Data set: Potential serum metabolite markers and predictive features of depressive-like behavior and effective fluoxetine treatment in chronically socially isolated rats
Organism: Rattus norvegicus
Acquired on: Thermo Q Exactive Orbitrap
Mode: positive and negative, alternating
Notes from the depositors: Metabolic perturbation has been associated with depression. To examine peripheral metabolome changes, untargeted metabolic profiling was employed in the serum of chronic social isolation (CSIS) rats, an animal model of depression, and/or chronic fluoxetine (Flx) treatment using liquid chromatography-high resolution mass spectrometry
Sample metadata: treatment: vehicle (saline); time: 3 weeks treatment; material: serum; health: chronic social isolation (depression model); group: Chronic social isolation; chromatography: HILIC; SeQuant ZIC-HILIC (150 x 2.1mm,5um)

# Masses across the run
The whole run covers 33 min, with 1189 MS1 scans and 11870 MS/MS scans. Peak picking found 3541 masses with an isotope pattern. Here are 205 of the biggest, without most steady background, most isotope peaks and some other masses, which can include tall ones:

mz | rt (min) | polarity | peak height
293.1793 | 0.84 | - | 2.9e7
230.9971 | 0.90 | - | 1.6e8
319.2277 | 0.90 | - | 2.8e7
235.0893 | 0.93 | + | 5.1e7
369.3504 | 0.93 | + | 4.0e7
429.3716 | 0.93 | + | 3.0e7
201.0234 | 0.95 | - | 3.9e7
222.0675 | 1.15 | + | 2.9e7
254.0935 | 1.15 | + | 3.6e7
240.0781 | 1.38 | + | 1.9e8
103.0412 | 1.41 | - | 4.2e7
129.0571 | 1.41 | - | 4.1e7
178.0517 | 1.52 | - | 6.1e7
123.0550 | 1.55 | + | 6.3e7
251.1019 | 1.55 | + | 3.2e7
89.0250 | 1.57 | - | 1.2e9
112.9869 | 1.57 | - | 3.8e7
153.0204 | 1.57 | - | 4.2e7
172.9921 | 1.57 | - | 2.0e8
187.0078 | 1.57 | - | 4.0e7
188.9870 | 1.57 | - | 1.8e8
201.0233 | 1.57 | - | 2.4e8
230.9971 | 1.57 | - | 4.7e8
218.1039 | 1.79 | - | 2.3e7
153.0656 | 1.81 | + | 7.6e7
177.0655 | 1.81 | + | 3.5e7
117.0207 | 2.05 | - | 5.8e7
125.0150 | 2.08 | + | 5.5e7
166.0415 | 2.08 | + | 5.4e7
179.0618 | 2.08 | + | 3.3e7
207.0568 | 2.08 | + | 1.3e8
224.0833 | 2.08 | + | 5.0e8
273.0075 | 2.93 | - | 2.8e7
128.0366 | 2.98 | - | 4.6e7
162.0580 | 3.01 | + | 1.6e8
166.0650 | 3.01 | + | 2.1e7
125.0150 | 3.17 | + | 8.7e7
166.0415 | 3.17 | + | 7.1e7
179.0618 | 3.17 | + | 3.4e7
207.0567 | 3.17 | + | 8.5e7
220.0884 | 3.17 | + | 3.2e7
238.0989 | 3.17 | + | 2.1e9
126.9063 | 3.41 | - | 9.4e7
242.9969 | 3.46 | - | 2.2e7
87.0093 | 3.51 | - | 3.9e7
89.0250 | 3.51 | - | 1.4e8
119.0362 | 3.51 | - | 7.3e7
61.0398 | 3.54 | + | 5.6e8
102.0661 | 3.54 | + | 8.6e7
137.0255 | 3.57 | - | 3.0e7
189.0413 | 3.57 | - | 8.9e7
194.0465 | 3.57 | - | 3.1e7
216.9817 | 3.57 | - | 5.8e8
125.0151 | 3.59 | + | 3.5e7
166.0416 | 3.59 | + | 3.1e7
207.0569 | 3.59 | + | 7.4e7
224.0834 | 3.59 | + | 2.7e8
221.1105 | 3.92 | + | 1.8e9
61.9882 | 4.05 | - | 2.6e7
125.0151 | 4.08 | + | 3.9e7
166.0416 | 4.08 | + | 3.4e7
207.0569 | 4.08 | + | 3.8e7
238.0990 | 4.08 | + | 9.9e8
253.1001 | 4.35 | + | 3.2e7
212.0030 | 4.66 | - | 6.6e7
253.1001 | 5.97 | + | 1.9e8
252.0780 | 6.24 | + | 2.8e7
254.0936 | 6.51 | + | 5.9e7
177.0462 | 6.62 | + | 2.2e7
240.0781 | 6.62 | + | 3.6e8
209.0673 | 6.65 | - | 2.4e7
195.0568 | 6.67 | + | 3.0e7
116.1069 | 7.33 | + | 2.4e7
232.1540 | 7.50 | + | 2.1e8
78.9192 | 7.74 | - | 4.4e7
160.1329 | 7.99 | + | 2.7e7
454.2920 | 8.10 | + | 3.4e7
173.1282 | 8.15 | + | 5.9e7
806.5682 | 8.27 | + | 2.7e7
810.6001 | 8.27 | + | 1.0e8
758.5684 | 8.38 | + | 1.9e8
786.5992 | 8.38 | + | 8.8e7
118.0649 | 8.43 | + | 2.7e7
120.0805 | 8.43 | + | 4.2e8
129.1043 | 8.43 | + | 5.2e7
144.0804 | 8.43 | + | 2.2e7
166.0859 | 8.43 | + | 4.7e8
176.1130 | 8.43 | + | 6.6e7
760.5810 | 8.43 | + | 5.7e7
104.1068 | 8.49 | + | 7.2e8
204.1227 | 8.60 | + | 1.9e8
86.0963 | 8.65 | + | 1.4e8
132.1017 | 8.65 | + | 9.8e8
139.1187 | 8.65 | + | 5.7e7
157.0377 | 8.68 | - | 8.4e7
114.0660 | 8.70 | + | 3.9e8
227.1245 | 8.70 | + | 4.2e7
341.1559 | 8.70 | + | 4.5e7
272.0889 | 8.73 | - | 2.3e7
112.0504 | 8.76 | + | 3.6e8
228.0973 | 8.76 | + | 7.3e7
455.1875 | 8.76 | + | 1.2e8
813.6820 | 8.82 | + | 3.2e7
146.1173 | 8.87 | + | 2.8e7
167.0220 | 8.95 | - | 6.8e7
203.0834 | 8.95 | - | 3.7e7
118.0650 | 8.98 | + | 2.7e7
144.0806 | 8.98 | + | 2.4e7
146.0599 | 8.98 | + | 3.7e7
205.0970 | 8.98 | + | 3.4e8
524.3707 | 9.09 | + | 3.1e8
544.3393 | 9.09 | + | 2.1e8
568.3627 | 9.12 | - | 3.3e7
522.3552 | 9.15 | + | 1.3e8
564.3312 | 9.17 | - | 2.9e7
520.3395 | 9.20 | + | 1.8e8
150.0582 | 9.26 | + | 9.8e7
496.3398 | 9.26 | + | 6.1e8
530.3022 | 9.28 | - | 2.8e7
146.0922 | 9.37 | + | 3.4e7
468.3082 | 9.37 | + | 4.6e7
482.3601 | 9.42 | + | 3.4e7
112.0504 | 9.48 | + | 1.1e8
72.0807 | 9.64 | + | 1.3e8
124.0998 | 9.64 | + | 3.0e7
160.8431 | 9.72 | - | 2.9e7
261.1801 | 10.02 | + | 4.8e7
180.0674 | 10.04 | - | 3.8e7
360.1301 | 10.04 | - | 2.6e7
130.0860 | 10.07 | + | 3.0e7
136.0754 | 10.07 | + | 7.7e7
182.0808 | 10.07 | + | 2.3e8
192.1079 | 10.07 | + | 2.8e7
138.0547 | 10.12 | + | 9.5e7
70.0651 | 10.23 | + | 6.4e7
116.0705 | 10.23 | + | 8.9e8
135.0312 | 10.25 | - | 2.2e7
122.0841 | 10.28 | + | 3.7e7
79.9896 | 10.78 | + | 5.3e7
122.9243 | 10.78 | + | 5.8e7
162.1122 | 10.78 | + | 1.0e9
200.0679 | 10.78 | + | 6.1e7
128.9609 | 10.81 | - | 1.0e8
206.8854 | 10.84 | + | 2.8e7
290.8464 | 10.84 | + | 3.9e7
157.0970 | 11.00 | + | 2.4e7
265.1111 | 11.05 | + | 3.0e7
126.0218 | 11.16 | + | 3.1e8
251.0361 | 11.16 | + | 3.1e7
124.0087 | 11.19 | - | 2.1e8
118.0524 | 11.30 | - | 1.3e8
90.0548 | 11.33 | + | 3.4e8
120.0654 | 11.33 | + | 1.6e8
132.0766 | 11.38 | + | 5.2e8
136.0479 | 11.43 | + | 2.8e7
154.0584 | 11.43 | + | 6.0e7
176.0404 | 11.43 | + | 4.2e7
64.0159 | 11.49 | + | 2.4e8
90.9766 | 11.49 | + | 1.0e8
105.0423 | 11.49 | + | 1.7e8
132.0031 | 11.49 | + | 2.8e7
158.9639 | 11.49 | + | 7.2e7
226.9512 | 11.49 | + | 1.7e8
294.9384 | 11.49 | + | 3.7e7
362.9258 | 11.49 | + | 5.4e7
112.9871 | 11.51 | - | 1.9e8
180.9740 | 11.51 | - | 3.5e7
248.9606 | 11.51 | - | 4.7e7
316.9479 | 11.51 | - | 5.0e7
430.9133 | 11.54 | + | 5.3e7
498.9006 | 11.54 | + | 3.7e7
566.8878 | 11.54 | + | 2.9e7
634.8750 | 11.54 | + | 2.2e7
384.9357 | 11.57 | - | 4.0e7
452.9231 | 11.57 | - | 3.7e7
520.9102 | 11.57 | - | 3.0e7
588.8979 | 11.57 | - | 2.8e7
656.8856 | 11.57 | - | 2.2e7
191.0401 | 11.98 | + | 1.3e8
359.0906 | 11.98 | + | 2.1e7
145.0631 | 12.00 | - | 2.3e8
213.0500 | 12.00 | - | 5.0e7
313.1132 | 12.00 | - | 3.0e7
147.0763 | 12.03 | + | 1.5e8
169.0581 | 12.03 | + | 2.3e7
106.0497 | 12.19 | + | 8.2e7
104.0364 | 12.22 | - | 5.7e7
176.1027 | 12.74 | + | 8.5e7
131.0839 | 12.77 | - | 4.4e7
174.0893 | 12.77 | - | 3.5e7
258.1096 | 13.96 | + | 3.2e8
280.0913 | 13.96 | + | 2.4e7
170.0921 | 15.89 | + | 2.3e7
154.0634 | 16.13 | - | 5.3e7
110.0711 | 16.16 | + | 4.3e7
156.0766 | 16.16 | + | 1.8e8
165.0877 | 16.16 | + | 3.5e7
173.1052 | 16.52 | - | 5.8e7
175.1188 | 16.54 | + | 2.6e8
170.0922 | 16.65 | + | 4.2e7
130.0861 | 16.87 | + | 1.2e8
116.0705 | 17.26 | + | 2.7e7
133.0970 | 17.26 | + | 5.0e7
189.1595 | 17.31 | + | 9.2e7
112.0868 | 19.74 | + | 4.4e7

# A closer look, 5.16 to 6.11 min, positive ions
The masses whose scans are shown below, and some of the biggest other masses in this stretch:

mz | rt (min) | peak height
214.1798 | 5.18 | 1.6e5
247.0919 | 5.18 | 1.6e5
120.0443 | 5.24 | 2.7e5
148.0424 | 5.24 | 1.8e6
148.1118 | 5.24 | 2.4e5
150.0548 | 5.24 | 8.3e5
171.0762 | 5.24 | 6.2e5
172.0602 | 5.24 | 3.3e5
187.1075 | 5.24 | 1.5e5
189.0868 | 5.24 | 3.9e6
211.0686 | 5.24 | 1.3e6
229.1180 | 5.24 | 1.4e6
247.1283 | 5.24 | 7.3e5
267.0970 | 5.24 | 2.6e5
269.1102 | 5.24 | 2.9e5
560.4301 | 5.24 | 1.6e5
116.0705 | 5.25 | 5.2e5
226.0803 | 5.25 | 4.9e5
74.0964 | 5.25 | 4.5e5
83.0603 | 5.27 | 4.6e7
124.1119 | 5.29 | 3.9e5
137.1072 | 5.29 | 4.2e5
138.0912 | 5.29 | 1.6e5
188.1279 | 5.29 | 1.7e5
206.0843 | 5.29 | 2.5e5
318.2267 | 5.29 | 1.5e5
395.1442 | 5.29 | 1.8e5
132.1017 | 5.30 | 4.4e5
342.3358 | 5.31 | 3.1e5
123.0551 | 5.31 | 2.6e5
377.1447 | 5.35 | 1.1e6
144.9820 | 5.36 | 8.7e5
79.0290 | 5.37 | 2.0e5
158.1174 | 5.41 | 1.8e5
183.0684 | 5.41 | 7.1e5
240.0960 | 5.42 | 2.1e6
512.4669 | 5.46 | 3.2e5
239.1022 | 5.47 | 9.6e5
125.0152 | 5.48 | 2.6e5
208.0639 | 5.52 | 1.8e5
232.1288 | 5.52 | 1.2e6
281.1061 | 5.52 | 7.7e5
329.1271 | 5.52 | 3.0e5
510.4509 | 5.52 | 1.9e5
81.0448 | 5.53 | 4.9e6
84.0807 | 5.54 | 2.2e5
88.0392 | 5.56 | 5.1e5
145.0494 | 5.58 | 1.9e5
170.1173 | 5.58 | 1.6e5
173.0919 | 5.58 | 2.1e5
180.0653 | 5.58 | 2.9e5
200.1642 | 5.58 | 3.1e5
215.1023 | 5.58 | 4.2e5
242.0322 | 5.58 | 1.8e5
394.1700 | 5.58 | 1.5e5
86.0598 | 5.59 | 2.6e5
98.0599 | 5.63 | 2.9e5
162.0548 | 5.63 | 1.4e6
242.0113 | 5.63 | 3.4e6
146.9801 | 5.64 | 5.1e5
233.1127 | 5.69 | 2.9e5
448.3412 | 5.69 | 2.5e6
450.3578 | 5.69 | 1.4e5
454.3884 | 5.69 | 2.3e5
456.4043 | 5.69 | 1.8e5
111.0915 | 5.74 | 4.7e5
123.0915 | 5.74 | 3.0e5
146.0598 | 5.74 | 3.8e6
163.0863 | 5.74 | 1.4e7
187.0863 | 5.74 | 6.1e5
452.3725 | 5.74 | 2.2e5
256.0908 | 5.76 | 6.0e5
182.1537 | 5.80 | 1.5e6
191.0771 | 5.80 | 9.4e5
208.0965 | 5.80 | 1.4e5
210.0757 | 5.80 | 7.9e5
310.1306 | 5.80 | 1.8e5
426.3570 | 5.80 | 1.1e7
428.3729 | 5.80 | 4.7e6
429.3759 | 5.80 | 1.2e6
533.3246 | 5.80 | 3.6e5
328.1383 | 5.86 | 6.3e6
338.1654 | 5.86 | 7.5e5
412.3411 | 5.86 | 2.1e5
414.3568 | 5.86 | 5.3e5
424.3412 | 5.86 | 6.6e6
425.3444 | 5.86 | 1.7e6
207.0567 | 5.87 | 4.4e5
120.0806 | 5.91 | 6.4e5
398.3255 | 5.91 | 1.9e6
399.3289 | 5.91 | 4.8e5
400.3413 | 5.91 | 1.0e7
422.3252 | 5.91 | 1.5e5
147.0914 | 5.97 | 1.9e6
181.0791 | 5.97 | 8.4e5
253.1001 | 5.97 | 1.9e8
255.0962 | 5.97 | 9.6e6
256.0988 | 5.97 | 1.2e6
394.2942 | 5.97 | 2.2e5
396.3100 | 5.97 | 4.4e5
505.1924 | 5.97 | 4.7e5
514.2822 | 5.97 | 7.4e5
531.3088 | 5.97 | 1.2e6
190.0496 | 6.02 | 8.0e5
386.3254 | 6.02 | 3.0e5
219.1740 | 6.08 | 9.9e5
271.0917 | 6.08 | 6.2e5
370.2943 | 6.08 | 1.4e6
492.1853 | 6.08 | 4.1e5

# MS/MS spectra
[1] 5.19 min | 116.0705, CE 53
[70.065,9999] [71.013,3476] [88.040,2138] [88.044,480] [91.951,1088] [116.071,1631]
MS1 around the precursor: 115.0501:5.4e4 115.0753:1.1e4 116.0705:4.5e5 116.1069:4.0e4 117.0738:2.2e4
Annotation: Likely formula C5H9NO2 ([M+H]+, ion C5H10NO2+). Estimated probability 0.88. Likely class: Carboxylic acids and derivatives.
Peak formulas, by exact mass:
70.065 = C4H8N+ (loss of CH2O2)
71.013 = C3H3O2+ (loss of C2H7N)
88.040 = C3H6NO2+ (loss of C2H4)
116.071 = C5H10NO2+ precursor
Candidates for C5H9NO2 [M+H]+, with the chance of each:
Proline, O=C(O)C1CCCN1: 41%
other: 59%

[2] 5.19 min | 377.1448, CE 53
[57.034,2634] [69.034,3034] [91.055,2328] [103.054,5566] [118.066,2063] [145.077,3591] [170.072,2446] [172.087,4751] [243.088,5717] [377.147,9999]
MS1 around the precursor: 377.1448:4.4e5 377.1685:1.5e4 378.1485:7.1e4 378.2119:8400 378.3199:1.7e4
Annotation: Formula C17H20N4O6, ion [M+H]+. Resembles Riboflavin (Cc1cc2nc3c(=O)[nH]c(=O)nc-3n(CC(O)C(O)C(O)CO)c2cc1C) but not peak for peak; possibly an isomer. Class: Organoheterocyclic compounds / Pteridines and derivatives.
Peak formulas, by exact mass:
57.034 = C3H5O+
69.034 = C4H5O+
91.055 = C7H7+
103.054 = C8H7+
118.066 = C8H8N+
145.077 = C9H9N2+
170.072 = C10H8N3+
172.087 = C10H10N3+
377.147 = C17H21N4O6+ precursor

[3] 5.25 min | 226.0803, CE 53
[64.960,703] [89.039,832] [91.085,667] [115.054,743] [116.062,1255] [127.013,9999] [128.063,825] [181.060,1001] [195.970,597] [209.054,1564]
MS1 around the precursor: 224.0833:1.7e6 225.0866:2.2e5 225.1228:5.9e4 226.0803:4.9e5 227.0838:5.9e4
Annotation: The ion is C12H15ClNO+. What was isolated is the M+2 isotope of that ion.

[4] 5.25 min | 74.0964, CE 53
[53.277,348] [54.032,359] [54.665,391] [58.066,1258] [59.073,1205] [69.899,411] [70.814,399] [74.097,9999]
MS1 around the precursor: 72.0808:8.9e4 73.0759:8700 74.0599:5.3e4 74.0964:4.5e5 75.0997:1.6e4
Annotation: The ion is C4H12N+. Estimated probability 1.00. Likely class: Organonitrogen compounds.
Peak formulas, by exact mass:
58.066 = C3H8N+ (loss of CH4)
74.097 = C4H12N+ precursor

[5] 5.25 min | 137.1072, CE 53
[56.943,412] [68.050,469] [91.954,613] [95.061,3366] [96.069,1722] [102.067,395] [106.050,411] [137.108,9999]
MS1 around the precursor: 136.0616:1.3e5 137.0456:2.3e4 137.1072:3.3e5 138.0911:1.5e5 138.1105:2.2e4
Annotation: Likely formula C8H12N2 ([M+H]+, ion C8H13N2+). Estimated probability 0.82.
Peak formulas, by exact mass:
68.050 = C4H6N+ (loss of C4H7N)
95.061 = C5H7N2+ (loss of C3H6)
137.108 = C8H13N2+ precursor

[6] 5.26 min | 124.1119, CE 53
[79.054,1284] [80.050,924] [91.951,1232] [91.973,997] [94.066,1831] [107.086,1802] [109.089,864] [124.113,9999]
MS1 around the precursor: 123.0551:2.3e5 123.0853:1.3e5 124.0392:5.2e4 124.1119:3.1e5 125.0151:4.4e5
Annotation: The ion is C8H14N+. Estimated probability 0.95.
Peak formulas, by exact mass:
79.054 = C6H7+ (loss of C2H7N)
80.050 = C5H6N+ (loss of C3H8)
94.066 = C6H8N+ (loss of C2H6)
107.086 = C8H11+ (loss of NH3)
124.113 = C8H14N+ precursor

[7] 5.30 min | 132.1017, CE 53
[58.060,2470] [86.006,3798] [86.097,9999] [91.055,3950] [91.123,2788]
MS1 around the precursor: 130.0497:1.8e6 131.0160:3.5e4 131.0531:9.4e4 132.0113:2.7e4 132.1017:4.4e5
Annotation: Likely formula C6H13NO2 ([M+H]+, ion C6H14NO2+). Some main peaks are unassigned, so the spectrum may be mixed.

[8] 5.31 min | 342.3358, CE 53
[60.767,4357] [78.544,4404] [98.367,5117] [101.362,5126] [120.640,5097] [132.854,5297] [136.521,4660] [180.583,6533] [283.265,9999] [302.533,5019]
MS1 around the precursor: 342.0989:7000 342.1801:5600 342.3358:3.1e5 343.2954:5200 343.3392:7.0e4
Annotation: The ion is C21H44NO2+. This scan alone may not settle the call. Some main peaks are unassigned, so the spectrum may be mixed.

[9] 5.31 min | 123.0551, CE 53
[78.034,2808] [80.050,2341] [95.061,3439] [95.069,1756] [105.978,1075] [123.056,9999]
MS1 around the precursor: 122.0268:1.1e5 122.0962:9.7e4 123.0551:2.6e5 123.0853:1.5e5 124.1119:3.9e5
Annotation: Likely formula C6H6N2O ([M+H]+, ion C6H7N2O+). Estimated probability 0.77.
Peak formulas, by exact mass:
78.034 = C5H4N+ (loss of CH3NO)
80.050 = C5H6N+ (loss of HNCO)
95.061 = C5H7N2+ (loss of CO)
123.056 = C6H7N2O+ precursor
Candidates for C6H6N2O [M+H]+, with the chance of each:
Isonicotinamide, NC(=O)c1ccncc1: 27%
other: 73%

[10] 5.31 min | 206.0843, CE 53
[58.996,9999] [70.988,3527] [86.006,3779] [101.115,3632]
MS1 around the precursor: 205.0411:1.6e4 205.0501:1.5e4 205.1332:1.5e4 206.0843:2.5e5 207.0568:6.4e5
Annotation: Tentative composition C8H16NO3S+. Estimated probability 0.59.
Peak formulas, by exact mass:
58.996 = C2H3S+
86.006 = C3H4NS+
Candidates for C8H15NO3S [M+H]+, with the chance of each:
N-Acetyl-S-propyl-cysteine, CCCSCC(NC(C)=O)C(=O)O: 38%
other: 62%

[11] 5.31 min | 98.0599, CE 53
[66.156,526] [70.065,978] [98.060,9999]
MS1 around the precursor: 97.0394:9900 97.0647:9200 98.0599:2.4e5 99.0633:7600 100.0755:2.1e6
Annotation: The ion is C5H8NO+. This scan alone may not settle the call. Estimated probability 0.98.
Peak formulas, by exact mass:
70.065 = C4H8N+ (loss of CO)
98.060 = C5H8NO+ precursor
Candidates for C5H7NO [M+H]+, with the chance of each:
2,4-Dimethyloxazole, Cc1coc(C)n1: 42%
other: 58%

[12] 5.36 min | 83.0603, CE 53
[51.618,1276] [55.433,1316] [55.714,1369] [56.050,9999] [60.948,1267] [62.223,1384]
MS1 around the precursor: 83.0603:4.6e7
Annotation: The ion is C4H7N2+. This scan alone may not settle the call. Estimated probability 0.98.
Peak formulas, by exact mass:
56.050 = C3H6N+ (loss of HCN)
Candidates for C4H6N2 [M+H]+, with the chance of each:
Fomepizole, Cc1cn[nH]c1: 19%
1-Methylimidazole, Cn1ccnc1: 5%
other: 76%

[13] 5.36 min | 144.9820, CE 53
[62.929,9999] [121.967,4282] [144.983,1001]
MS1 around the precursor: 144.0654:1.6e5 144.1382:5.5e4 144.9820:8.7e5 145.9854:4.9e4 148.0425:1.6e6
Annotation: Reads as inorganic or metal-containing ion. Estimated probability 0.80.

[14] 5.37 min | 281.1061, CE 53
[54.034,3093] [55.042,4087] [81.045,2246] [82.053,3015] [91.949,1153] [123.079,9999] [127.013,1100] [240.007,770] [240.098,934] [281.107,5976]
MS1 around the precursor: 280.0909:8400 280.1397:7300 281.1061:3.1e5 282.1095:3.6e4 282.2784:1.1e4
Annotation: Likely formula C12H16N4O2S ([M+H]+, ion C12H17N4O2S+). Estimated probability 0.73.
Peak formulas, by exact mass:
54.034 = C3H4N+
81.045 = C4H5N2+
123.079 = C6H9N3+•
281.107 = C12H17N4O2S+ precursor
Candidates for C12H16N4O2S [M+H]+, with the chance of each:
Cc1ncc(Cn2c(C)c(CCO)sc2=O)c(N)n1: 50%
other: 50%

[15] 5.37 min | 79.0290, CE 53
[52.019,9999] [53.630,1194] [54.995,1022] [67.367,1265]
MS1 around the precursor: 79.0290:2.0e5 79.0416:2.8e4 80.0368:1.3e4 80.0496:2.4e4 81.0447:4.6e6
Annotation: Likely formula C4H2N2 ([M+H]+, ion C4H3N2+). This scan alone may not settle the call. Estimated probability 0.77.
Peak formulas, by exact mass:
52.019 = C3H2N+ (loss of HCN)

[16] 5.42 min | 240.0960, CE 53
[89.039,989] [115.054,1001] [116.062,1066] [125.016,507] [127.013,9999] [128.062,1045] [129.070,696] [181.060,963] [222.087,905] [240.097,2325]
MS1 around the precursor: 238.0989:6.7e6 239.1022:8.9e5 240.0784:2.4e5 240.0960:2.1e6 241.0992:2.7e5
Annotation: The ion is C13H17ClNO+. What was isolated is the M+2 isotope of that ion.

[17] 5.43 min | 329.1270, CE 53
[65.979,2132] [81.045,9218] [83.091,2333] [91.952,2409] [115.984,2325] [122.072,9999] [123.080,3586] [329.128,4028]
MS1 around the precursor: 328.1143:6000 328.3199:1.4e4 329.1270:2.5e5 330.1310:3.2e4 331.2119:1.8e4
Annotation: Tentative composition C13H21N4O4S+. Estimated probability 0.55.
Peak formulas, by exact mass:
81.045 = C4H5N2+
122.072 = C6H8N3+
123.080 = C6H9N3+•
329.128 = C13H21N4O4S+ precursor
Candidates for C13H20N4O4S [M+H]+, with the chance of each:
CC(C)S(=O)(=O)N1Cc2cncn2C(C(=O)N2CCCO2)C1: 11%
CCCS(=O)(=O)N1Cc2cncn2C(C(=O)N2CCCO2)C1: 4%
other: 85%

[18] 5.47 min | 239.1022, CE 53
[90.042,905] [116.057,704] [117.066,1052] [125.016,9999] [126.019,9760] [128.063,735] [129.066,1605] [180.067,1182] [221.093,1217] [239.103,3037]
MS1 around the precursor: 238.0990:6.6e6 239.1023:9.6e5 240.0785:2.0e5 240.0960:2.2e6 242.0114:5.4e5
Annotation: The ion is C13H17ClNO+. What was isolated is the M+1 isotope of that ion.

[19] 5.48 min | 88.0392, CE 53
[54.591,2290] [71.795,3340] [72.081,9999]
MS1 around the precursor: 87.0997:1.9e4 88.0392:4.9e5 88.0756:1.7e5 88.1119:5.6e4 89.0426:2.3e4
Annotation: Tentative composition C3H6NO2+. This scan alone may not settle the call. Some main peaks are unassigned, so the spectrum may be mixed.

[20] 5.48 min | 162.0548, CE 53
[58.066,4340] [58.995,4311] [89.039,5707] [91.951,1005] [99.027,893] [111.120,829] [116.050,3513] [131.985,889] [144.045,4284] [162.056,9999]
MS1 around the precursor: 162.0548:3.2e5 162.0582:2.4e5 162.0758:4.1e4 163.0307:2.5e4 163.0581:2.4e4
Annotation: Likely formula C9H7NO2 ([M+H]+, ion C9H8NO2+).

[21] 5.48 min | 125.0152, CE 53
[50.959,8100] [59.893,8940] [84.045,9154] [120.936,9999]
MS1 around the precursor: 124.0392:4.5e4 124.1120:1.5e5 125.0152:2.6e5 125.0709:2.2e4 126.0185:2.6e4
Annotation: The ion is C7H6Cl+. May be an in-source fragment. Some main peaks are unassigned, so the spectrum may be mixed.

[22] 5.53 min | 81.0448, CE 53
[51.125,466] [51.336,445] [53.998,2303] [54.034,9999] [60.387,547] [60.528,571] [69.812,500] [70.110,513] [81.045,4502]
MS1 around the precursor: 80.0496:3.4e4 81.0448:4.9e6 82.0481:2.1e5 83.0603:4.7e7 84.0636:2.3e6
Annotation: Likely formula C4H4N2 ([M+H]+, ion C4H5N2+). Estimated probability 0.88.
Peak formulas, by exact mass:
54.034 = C3H4N+ (loss of HCN)
81.045 = C4H5N2+ precursor
Candidates for C4H4N2 [M+H]+, with the chance of each:
Pyrimidine, c1cncnc1: 29%
Pyridazine, c1ccnnc1: 7%
Pyrazine, c1cnccn1: 7%
other: 57%

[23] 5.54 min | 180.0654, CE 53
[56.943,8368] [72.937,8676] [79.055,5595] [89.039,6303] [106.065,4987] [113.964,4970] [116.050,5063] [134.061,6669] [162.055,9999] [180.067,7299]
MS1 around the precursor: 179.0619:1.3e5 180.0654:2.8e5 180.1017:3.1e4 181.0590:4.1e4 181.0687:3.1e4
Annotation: Likely formula C9H9NO3 ([M+H]+, ion C9H10NO3+). Estimated probability 0.86.
Peak formulas, by exact mass:
79.055 = C6H7+
89.039 = C7H5+ (loss of C2H5NO3)
106.065 = C7H8N+ (loss of C2H2O3)
116.050 = C8H6N+ (loss of CH2O2 + H2O)
134.061 = C8H8NO+ (loss of CH2O2)
162.055 = C9H8NO2+ (loss of H2O)
180.067 = C9H10NO3+ precursor

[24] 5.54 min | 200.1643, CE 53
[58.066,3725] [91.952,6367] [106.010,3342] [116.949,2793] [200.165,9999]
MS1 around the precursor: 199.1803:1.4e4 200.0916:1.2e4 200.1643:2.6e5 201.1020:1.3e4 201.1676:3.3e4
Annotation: Tentative composition C11H22NO2+. This scan alone may not settle the call.

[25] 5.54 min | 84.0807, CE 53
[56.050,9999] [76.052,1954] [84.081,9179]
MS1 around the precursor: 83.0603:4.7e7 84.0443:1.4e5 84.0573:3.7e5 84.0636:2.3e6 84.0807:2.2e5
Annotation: Likely formula C5H9N ([M+H]+, ion C5H10N+). This scan alone may not settle the call. Estimated probability 0.76. The spectrum may be mixed.
Peak formulas, by exact mass:
56.050 = C3H6N+ (loss of C2H4)
84.081 = C5H10N+ precursor
Candidates for C5H9N [M+H]+, with the chance of each:
Pentanenitrile, CCCCC#N: 29%
2-Methylbutyronitrile, CCC(C)C#N: 6%
1-methyl-1-azaspiro[2.2]pentane, CN1CC12CC2: 4%
other: 61%

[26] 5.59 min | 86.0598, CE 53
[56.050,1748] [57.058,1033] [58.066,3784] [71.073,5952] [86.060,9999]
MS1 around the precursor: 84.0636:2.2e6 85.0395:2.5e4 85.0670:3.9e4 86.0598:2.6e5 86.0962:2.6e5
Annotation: Likely formula C4H7NO ([M+H]+, ion C4H8NO+). Estimated probability 0.88. The spectrum may be mixed.
Peak formulas, by exact mass:
56.050 = C3H6N+ (loss of CH2O)
58.066 = C3H8N+ (loss of CO)
86.060 = C4H8NO+ precursor
Candidates for C4H7NO [M+H]+, with the chance of each:
2-Pyrrolidinone, OC1=NCCC1: 13%
1-(aziridin-1-yl)ethanone, CC(=O)N1CC1: 4%
other: 83%

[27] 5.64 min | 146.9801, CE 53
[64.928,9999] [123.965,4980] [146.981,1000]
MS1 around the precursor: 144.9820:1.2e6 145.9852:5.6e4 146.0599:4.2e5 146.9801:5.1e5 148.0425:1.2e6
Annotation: Reads as inorganic or metal-containing ion. Estimated probability 0.65.

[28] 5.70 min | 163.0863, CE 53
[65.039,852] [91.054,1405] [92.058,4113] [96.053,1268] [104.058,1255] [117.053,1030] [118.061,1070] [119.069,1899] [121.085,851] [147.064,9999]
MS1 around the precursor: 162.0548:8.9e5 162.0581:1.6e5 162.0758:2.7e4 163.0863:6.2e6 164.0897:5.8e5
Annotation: Reads as siloxane background ion. Estimated probability 0.95.

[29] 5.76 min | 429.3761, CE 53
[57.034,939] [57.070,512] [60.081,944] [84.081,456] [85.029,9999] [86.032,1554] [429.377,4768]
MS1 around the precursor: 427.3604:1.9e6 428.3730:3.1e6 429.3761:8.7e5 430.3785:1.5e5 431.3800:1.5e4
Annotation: Not annotated.

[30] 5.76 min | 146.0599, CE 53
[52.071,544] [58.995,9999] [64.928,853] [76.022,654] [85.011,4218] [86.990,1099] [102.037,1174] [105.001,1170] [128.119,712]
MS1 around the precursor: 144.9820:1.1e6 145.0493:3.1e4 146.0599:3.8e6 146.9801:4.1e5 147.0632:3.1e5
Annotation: The ion is C9H8NO+. Another ion of the same compound would help confirm this. Some main peaks are unassigned, so the spectrum may be mixed.

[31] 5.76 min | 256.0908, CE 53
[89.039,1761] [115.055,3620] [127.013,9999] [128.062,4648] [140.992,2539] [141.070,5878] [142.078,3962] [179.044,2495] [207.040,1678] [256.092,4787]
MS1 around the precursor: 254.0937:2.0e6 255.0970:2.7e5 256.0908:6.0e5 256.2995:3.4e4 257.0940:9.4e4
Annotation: Likely formula C13H16ClNO2 ([M+H]+, ion C13H17ClNO2+). What was isolated is the M+2 isotope of that ion. Estimated probability 0.77.

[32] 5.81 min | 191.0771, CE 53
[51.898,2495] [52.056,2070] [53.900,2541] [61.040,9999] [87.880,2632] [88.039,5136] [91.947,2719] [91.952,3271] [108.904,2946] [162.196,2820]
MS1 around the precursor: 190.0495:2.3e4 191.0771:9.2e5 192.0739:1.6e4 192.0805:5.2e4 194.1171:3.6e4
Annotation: Tentative composition C5H11N4O4+. This scan alone may not settle the call. Some main peaks are unassigned, so the spectrum may be mixed.

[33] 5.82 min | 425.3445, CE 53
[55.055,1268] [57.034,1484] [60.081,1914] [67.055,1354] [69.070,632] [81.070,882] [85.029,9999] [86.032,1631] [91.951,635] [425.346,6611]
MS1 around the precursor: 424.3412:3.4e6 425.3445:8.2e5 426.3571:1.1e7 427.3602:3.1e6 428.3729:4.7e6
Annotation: The ion is C25H46NO4+. Estimated probability 0.96. Likely class: Fatty Acyls. What was isolated is the M+1 isotope of that ion.

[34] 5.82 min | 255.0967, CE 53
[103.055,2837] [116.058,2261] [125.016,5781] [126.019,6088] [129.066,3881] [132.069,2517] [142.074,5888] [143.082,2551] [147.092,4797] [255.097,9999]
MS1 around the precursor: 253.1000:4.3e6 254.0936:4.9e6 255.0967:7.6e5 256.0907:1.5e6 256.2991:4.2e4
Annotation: Tentative composition C13H17ClNO2+. What was isolated is the M+1 isotope of that ion.

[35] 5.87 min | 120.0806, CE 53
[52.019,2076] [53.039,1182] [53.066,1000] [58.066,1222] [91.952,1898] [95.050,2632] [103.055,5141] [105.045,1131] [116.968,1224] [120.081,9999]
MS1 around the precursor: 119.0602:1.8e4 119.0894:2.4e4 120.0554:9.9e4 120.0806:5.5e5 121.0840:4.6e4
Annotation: The ion is C8H10N+. This scan alone may not settle the call.

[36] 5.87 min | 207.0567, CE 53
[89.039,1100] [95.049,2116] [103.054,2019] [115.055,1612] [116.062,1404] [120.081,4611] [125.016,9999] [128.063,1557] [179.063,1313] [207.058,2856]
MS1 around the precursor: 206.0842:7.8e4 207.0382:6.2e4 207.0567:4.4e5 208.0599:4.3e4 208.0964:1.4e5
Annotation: Neutral losses: CO to 179.063.

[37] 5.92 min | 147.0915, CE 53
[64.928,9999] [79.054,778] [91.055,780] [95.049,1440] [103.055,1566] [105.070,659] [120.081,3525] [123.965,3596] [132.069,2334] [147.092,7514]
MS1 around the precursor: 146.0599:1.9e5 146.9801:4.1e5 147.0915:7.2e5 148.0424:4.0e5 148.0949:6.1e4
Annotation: Tentative composition C9H11N2+. Some main peaks are unassigned, so the spectrum may be mixed.

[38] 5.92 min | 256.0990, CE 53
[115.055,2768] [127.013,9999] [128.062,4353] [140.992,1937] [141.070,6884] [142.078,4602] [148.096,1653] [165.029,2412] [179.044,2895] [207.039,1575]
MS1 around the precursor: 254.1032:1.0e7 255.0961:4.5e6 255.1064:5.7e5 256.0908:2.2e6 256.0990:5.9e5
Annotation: Unknown. The spectrum may be mixed.

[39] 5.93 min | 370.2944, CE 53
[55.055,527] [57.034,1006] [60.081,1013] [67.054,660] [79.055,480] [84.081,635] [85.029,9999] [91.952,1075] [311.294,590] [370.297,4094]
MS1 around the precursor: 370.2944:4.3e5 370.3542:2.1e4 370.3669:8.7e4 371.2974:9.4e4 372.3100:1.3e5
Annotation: Likely formula C21H40NO4 ([M]+, ion C21H40NO4+). Estimated probability 0.84. Likely class: Fatty Acyls.
Peak formulas, by exact mass:
55.055 = C4H7+
57.034 = C3H5O+
60.081 = C3H10N+
67.054 = C5H7+
79.055 = C6H7+
84.081 = C5H10N+
85.029 = C4H5O2+
370.297 = C21H40NO4+ precursor

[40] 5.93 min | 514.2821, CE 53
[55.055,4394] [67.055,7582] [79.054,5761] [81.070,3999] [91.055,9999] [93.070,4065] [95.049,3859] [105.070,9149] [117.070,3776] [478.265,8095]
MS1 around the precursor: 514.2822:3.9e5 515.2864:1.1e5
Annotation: Tentative formulas, best first: C26H44NO7S+ 0.88. If C26H44NO7S+: assigned ions: 478.265 C26H40NO5S+, 117.070 C9H9+, 105.070 C8H9+, 95.049 C6H7O+, 93.070 C7H9+, 91.055 C7H7+, 81.070 C6H9+, 79.054 C6H7+, 67.055 C5H7+, 55.055 C4H7+.

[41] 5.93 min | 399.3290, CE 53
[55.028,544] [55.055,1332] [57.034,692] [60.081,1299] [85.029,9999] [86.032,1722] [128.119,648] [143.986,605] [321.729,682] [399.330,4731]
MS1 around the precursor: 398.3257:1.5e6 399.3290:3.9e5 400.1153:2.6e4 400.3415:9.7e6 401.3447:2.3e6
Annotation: The ion is C23H44NO4+. Estimated probability 0.97. Likely class: Fatty Acyls. What was isolated is the M+1 isotope of that ion.

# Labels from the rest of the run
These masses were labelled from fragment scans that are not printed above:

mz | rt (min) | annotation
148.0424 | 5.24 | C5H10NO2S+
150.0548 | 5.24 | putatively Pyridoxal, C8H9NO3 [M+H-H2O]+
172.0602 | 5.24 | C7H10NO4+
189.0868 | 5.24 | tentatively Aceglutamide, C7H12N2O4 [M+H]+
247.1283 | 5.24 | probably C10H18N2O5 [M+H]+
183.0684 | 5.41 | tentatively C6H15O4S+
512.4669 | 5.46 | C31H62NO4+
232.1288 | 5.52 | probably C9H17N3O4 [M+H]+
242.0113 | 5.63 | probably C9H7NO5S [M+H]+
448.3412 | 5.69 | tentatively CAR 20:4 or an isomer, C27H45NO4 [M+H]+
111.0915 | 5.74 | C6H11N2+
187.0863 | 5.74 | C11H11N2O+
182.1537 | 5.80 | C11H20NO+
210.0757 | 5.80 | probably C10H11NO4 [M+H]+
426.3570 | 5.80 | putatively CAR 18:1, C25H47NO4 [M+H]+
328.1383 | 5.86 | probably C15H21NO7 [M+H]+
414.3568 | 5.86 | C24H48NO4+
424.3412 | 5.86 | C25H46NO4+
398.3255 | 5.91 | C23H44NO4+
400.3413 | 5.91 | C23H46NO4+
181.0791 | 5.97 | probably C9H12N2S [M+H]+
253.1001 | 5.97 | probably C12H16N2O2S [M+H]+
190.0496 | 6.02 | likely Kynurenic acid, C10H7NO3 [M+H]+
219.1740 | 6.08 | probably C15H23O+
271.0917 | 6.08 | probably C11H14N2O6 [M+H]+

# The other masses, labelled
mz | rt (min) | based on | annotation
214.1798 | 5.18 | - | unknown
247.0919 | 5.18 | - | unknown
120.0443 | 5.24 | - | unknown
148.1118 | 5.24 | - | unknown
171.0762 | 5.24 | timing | probably [M+H-H2O]+ of the molecule that gives 189.0868 (tentatively Aceglutamide)
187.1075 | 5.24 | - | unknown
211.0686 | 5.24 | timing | probably [M+Na]+ of the molecule that gives 189.0868 (tentatively Aceglutamide)
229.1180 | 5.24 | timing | probably [M+H-H2O]+ of the molecule that gives 247.1283 (C10H18N2O5)
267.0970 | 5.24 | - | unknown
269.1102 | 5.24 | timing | probably [M+Na]+ of the molecule that gives 247.1283 (C10H18N2O5)
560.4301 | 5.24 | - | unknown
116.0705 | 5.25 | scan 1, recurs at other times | probably C5H9NO2 [M+H]+ (perhaps background, or a peak's tail)
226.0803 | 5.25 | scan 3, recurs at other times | perhaps an isotope peak of C12H15ClNO+ (perhaps background, or a peak's tail)
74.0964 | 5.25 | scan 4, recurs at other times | C4H12N+ (perhaps background, or a peak's tail)
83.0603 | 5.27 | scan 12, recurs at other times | probably C4H7N2+ (perhaps background, or a peak's tail)
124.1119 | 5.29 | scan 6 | C8H14N+
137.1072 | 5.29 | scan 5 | probably C8H12N2 [M+H]+
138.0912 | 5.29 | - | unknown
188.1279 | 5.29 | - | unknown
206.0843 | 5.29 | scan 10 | tentatively C8H16NO3S+
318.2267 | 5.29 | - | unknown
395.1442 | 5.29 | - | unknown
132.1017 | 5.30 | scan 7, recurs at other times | probably C6H13NO2 [M+H]+ (the spectrum may be mixed) (perhaps background, or a peak's tail)
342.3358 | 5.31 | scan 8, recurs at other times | probably C21H44NO2+ (the spectrum may be mixed) (perhaps background, or a peak's tail)
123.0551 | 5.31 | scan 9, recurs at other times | probably C6H6N2O [M+H]+ (perhaps background, or a peak's tail)
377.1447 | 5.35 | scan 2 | tentatively Riboflavin or an isomer, C17H20N4O6 [M+H]+
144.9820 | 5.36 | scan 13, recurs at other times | probably an inorganic or metal-containing ion (perhaps background, or a peak's tail)
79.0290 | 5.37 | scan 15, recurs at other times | probably C4H2N2 [M+H]+ (perhaps background, or a peak's tail)
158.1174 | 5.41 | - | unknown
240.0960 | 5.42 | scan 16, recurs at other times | perhaps an isotope peak of C13H17ClNO+ (perhaps background, or a peak's tail)
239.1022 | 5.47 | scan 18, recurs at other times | perhaps an isotope peak of C13H17ClNO+ (perhaps background, or a peak's tail)
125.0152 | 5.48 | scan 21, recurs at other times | probably C7H6Cl+ (the spectrum may be mixed) (perhaps background, or a peak's tail)
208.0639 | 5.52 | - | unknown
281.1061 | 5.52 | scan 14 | probably C12H16N4O2S [M+H]+
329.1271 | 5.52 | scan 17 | tentatively C13H21N4O4S+
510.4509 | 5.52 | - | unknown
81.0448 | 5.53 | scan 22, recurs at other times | probably C4H4N2 [M+H]+ (perhaps background, or a peak's tail)
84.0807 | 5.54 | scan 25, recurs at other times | probably C5H9N [M+H]+ (the spectrum may be mixed) (perhaps background, or a peak's tail)
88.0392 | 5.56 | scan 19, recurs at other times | tentatively C3H6NO2+ (the spectrum may be mixed) (perhaps background, or a peak's tail)
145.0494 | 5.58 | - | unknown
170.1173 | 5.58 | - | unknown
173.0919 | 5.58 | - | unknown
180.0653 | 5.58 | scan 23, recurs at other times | probably C9H9NO3 [M+H]+ (perhaps background, or a peak's tail)
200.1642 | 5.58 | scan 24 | tentatively C11H22NO2+
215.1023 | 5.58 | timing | probably [M+H-NH3]+ of the molecule that gives 232.1288 (C9H17N3O4)
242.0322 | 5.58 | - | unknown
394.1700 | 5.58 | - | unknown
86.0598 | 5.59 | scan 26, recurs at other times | probably C4H7NO [M+H]+ (the spectrum may be mixed) (perhaps background, or a peak's tail)
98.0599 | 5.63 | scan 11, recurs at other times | probably C5H8NO+ (perhaps background, or a peak's tail)
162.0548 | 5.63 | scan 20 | probably C9H7NO2 [M+H]+
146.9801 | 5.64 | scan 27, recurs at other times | probably an inorganic or metal-containing ion (perhaps background, or a peak's tail)
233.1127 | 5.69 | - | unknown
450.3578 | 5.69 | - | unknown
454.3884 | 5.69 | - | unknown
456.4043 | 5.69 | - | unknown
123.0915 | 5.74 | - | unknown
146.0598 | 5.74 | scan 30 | probably C9H8NO+ (the spectrum may be mixed)
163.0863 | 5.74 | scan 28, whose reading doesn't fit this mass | unknown
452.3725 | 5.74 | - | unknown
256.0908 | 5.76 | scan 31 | perhaps an isotope peak of C13H17ClNO2+
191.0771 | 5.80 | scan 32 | tentatively C5H11N4O4+ (the spectrum may be mixed)
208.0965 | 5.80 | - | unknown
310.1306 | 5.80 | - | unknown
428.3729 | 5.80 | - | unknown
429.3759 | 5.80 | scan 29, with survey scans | probably an isotope peak of 428.3729
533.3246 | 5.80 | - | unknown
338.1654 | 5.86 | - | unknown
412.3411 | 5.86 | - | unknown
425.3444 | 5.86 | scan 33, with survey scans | probably an isotope peak of 424.3412
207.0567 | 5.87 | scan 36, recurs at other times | unknown (perhaps background, or a peak's tail)
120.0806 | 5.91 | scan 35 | probably C8H10N+
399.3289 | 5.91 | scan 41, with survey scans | probably an isotope peak of 398.3255
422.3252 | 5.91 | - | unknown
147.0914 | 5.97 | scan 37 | tentatively C9H11N2+ (the spectrum may be mixed)
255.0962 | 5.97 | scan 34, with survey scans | probably an isotope peak of 253.1001
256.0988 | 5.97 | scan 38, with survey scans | probably an isotope peak of 253.1001
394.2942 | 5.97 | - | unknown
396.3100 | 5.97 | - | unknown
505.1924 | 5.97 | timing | probably [2M+H]+ of the molecule that gives 253.1001 (C12H16N2O2S)
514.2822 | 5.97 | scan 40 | unknown
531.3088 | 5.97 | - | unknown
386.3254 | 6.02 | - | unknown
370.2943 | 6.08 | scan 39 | probably C21H40NO4 [M]+
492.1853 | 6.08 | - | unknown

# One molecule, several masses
- At 5.24 min, 3 masses probably come from one molecule, tentatively Aceglutamide (C7H12N2O4): 189.0868 [M+H]+, 211.0686 [M+Na]+ and 171.0762 [M+H-H2O]+.
- At 5.24 min, 3 masses probably come from one molecule, C10H18N2O5: 247.1283 [M+H]+, 269.1102 [M+Na]+ and 229.1180 [M+H-H2O]+.
- At 5.52 min, 2 masses probably come from one molecule, C9H17N3O4: 232.1288 [M+H]+ and 215.1023 [M+H-NH3]+.
- At 5.97 min, 2 masses probably come from one molecule, C12H16N2O2S: 253.1001 [M+H]+ and 505.1924 [2M+H]+.